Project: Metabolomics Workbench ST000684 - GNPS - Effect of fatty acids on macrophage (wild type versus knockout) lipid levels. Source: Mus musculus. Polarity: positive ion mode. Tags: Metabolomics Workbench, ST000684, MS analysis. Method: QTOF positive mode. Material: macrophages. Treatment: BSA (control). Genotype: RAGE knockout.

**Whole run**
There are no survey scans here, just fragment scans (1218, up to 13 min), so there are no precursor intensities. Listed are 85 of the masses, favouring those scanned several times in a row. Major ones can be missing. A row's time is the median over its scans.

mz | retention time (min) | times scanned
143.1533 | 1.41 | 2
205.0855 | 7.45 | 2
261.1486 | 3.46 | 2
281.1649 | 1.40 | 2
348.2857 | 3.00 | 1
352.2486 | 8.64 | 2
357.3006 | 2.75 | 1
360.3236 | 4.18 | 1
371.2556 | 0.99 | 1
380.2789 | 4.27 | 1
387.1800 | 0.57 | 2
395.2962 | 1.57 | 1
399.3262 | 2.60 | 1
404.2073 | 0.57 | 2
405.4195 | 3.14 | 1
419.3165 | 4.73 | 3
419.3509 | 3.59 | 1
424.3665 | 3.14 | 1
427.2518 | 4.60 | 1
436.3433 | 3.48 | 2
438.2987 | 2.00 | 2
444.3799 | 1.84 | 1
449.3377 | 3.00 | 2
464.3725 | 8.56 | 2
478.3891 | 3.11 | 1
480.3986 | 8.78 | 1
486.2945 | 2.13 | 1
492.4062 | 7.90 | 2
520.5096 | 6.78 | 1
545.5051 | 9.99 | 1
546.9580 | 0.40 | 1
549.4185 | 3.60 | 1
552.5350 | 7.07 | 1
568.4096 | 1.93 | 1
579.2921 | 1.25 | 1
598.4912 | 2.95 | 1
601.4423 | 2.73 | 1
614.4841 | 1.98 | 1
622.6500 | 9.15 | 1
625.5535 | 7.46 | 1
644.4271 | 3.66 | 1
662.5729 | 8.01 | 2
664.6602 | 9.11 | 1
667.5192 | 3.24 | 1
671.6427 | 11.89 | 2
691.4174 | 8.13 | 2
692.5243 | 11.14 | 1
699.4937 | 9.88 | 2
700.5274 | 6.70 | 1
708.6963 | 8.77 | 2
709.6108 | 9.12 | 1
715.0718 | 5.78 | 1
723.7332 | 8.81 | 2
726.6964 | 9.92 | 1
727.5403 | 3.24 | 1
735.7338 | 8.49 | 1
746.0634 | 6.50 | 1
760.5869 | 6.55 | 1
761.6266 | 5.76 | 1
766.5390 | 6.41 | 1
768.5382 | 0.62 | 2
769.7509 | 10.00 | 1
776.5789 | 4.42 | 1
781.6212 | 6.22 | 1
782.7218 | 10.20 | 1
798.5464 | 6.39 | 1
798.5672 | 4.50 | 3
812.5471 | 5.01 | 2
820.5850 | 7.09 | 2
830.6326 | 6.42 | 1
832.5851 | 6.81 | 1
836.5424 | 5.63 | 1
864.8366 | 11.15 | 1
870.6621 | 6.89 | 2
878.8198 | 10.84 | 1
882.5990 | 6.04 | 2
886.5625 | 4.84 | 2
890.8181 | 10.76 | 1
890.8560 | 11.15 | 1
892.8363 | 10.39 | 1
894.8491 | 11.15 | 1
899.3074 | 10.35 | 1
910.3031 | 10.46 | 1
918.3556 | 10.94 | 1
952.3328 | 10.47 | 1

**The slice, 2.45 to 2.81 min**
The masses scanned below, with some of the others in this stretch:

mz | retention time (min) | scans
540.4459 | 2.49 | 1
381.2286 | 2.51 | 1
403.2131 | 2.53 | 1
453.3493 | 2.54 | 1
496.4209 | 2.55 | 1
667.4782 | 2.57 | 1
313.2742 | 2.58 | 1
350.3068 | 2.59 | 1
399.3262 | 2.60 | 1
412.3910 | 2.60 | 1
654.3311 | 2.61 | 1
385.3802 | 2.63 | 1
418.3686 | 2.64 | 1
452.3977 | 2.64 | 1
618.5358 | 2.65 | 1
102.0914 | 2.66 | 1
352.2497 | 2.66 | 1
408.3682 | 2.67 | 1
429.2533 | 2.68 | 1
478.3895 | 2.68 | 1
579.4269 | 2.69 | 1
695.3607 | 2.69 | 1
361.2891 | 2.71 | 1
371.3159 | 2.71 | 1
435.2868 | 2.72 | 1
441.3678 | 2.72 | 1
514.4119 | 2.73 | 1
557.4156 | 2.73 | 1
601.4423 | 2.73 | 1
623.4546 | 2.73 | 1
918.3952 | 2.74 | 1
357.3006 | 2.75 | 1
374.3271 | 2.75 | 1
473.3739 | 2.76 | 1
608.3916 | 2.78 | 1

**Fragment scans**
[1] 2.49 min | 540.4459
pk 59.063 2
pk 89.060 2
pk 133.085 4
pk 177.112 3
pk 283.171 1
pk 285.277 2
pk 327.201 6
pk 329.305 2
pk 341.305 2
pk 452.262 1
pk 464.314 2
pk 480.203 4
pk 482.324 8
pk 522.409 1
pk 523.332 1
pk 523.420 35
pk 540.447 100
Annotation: [M+NH4]+ of C28H58O8; a weak lead is CCCCCCCCCCCCCCOCCOCCOCCOCCOCCOCCOCCO or something close to it. Confidence 0.61.
Assigned peaks:
- m/z 285.277 C18H37O2+
- m/z 327.201 C14H31O8+
- m/z 523.420 C28H59O8+
- m/z 540.447 C28H62NO8+ precursor

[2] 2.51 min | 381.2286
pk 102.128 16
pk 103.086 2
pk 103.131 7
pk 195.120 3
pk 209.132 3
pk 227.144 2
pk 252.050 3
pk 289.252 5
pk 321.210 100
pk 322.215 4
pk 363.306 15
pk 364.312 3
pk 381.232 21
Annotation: Small ions: 102.128 C6H16N+. Ranked ion formulas (unconfirmed): C22H29N4O2+ 0.33.

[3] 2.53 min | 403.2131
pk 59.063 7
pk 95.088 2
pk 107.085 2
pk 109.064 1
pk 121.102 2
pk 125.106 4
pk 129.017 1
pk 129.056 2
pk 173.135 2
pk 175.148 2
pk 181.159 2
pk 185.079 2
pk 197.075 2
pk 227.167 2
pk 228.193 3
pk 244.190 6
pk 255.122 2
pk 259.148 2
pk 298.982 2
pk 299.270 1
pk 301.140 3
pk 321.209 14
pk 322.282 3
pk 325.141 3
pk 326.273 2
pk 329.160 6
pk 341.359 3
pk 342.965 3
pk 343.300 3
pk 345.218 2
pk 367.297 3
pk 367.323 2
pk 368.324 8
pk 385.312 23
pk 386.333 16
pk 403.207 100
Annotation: Small ions: 107.085 C8H11+.

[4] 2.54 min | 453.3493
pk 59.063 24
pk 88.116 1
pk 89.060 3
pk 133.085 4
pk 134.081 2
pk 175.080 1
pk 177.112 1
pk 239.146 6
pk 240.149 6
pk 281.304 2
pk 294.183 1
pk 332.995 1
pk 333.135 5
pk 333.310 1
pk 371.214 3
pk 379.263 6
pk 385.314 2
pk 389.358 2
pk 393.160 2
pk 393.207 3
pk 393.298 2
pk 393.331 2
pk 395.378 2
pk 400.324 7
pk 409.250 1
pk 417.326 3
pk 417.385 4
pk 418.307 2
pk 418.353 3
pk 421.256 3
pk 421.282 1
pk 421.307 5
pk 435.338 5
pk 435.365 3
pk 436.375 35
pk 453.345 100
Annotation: Losses from the precursor: H2O to 435.338. Small ions: 134.081 C5H12NO3+, 89.060 C4H9O2+.

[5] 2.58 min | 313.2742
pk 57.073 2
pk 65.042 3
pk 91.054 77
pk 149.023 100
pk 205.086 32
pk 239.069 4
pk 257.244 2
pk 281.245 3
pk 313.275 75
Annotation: Composition C19H37O3+; not identified further. A better scan would help confirm this.

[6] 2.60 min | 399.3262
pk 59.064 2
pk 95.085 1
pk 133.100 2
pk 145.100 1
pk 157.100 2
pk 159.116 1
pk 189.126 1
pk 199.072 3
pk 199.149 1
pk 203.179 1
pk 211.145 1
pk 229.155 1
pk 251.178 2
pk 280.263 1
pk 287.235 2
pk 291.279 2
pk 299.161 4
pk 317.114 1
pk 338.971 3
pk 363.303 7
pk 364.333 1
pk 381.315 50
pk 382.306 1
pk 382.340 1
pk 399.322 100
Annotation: Losses from the precursor: H2O to 381.315, 2 H2O to 363.303. Ranked ion formulas (unconfirmed): C27H43O2+ 0.95. If C27H43O2+: assigned ions: 381.315 C27H41O+, 363.303 C27H39+.

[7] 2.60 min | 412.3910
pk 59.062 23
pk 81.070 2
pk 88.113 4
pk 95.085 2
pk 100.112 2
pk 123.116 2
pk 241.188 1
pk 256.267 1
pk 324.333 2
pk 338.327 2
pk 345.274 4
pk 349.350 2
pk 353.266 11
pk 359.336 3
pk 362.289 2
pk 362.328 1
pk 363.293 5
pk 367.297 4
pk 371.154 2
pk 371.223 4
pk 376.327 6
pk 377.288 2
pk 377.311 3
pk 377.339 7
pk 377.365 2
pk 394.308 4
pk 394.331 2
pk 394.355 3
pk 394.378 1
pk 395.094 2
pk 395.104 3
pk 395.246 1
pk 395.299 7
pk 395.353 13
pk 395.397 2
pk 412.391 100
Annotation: Small ions: 123.116 C9H15+, 100.112 C6H14N+, 88.113 C5H14N+, 81.070 C6H9+.

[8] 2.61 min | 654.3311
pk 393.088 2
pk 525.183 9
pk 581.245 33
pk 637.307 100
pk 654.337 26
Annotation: [M+NH4]+ of C33H50O8P2; best candidate, uncertain: CC(C)(C)c1ccc(OP2(=O)OCC3(CO2)COP(=O)(Oc2ccc(C(C)(C)C)cc2C(C)(C)C)OC3)c(C(C)(C)C)c1. Confidence 0.63.
Ranked candidates for C33H50O8P2 [M+NH4]+:
- CC(C)(C)c1ccc(OP2(=O)OCC3(CO2)COP(=O)(Oc2ccc(C(C)(C)C)cc2C(C)(C)C)OC3)c(C(C)(C)C)c1 0.63
- none of these 0.37
Assigned peaks:
- m/z 525.183 C25H35O8P2+
- m/z 581.245 C29H43O8P2+
- m/z 637.307 C33H51O8P2+
- m/z 654.337 C33H54NO8P2+ precursor

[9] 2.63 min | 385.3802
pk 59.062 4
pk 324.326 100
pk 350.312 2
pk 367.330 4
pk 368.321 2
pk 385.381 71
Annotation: Ranked ion formulas (unconfirmed): C23H49N2O2+ 0.24.

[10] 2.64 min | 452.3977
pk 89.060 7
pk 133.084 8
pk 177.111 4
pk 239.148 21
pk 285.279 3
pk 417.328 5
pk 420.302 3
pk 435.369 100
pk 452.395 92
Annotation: [M+NH4]+ of C24H50O6; a weak lead is CCCCCCCCCCCCCCOCCOCCOCCOCCOCCO or something close to it. Confidence 0.64. Likely class: Organooxygen compounds.
Assigned peaks:
- m/z 239.148 C10H23O6+
- m/z 435.369 C24H51O6+
- m/z 452.395 C24H54NO6+ precursor

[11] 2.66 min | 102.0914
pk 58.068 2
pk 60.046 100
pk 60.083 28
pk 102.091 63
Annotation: Tentative composition C5H12NO+.

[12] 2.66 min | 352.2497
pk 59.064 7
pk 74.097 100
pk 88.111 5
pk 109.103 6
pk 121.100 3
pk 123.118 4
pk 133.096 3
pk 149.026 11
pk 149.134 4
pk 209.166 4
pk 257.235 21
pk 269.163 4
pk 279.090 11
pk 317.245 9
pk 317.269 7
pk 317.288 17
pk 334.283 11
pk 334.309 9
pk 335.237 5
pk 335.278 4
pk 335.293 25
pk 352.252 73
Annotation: Small ions: 74.097 C4H12N+. Ranked ion formulas (unconfirmed): C20H34NO4+ 0.30.

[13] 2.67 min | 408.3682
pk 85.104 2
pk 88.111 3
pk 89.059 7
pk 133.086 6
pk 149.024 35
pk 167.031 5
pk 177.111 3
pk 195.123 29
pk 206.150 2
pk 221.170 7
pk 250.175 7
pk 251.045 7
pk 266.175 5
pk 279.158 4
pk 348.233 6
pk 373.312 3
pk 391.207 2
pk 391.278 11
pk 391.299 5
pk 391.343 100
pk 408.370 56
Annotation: [M+NH4]+ of C22H46O5; a weak lead is 2-[2-[2-(2-tetradecoxyethoxy)ethoxy]ethoxy]ethanol, CCCCCCCCCCCCCCOCCOCCOCCOCCO or something close to it. Confidence 0.61.
Assigned peaks:
- m/z 195.123 C8H19O5+
- m/z 391.343 C22H47O5+
- m/z 408.370 C22H50NO5+ precursor

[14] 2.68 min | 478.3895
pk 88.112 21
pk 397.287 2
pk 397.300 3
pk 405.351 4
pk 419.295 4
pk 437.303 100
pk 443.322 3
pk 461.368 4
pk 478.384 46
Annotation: Tentative composition C29H52NO4+. A better scan would help confirm this.

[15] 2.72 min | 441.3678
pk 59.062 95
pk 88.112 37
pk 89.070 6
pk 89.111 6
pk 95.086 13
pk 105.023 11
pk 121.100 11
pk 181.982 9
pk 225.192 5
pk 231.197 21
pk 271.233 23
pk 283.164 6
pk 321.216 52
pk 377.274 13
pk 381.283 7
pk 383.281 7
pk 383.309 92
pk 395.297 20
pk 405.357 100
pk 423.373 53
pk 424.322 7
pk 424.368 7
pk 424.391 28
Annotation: Small ions: 95.086 C7H11+, 88.112 C5H14N+.

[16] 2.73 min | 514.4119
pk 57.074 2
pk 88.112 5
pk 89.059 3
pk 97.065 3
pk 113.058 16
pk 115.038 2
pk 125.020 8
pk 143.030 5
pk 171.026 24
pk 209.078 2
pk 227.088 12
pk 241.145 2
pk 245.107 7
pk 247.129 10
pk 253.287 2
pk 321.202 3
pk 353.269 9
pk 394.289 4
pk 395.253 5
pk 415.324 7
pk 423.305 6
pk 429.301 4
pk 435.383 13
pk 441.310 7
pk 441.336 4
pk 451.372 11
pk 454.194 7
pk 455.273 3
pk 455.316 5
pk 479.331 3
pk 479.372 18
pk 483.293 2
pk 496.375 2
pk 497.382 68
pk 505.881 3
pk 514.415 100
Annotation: Losses from the precursor: H2O + NH3 to 479.372. Small ions: 88.112 C5H14N+.

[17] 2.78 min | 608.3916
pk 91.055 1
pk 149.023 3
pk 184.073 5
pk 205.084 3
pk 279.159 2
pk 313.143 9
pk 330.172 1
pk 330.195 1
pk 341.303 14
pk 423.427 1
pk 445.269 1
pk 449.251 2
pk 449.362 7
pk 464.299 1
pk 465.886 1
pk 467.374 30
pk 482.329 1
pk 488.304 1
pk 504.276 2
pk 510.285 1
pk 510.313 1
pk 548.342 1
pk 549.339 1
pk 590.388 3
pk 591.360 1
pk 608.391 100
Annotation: Composition C30H59NO9P+; not identified further. Confidence 0.91.
Assigned peaks:
- m/z 149.023 C8H5O3+
- m/z 184.073 C5H15NO4P+
- m/z 279.159 C16H23O4+
- m/z 341.303 C21H41O3+
- m/z 449.362 C28H49O4+
- m/z 467.374 C28H51O5+
- m/z 510.285 C23H45NO9P+
- m/z 608.391 C30H59NO9P+ precursor

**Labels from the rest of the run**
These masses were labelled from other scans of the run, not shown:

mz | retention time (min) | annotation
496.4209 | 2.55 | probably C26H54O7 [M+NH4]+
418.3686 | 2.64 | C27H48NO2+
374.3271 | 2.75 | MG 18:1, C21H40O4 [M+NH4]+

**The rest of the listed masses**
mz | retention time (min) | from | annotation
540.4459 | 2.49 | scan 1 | tentatively CCCCCCCCCCCCCCOCCOCCOCCOCCOCCOCCOCCO or an isomer, C28H58O8 [M+NH4]+, usually a lab contaminant
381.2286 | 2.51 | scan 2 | unknown
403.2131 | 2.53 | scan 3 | unknown
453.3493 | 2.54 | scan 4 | unknown
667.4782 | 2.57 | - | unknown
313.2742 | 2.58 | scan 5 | probably C19H37O3+
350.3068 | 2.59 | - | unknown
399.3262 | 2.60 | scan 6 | unknown
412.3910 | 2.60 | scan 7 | unknown
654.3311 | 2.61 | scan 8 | tentatively CC(C)(C)c1ccc(OP2(=O)OCC3(CO2)COP(=O)(Oc2ccc(C(C)(C)C)cc2C(C)(C)C)OC3)c(C(C)(C)C)c1, C33H50O8P2 [M+NH4]+, usually a lab contaminant
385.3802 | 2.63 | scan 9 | unknown
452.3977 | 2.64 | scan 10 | tentatively CCCCCCCCCCCCCCOCCOCCOCCOCCOCCO or an isomer, C24H50O6 [M+NH4]+, usually a lab contaminant
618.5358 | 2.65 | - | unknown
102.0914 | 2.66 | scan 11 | tentatively C5H12NO+
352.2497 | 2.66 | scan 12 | unknown
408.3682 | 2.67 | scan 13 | tentatively 2-[2-[2-(2-tetradecoxyethoxy)ethoxy]ethoxy]ethanol or an isomer, C22H46O5 [M+NH4]+, usually a lab contaminant
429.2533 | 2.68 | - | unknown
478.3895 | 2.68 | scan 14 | tentatively C29H52NO4+
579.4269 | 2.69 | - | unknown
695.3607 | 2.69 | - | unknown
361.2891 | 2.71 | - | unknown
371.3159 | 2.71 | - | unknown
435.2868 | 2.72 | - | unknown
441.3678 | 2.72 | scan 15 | unknown
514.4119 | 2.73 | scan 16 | unknown
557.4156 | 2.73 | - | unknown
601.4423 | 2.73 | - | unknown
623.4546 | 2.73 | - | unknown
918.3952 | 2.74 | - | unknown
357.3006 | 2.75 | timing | probably [M+H]+ of the molecule that gives 374.3271 (MG 18:1)
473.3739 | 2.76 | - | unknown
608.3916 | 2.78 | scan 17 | C30H59NO9P+

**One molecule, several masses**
- At 2.75 min, 2 masses probably come from one molecule, MG 18:1 (C21H40O4): 374.3271 [M+NH4]+ and 357.3006 [M+H]+.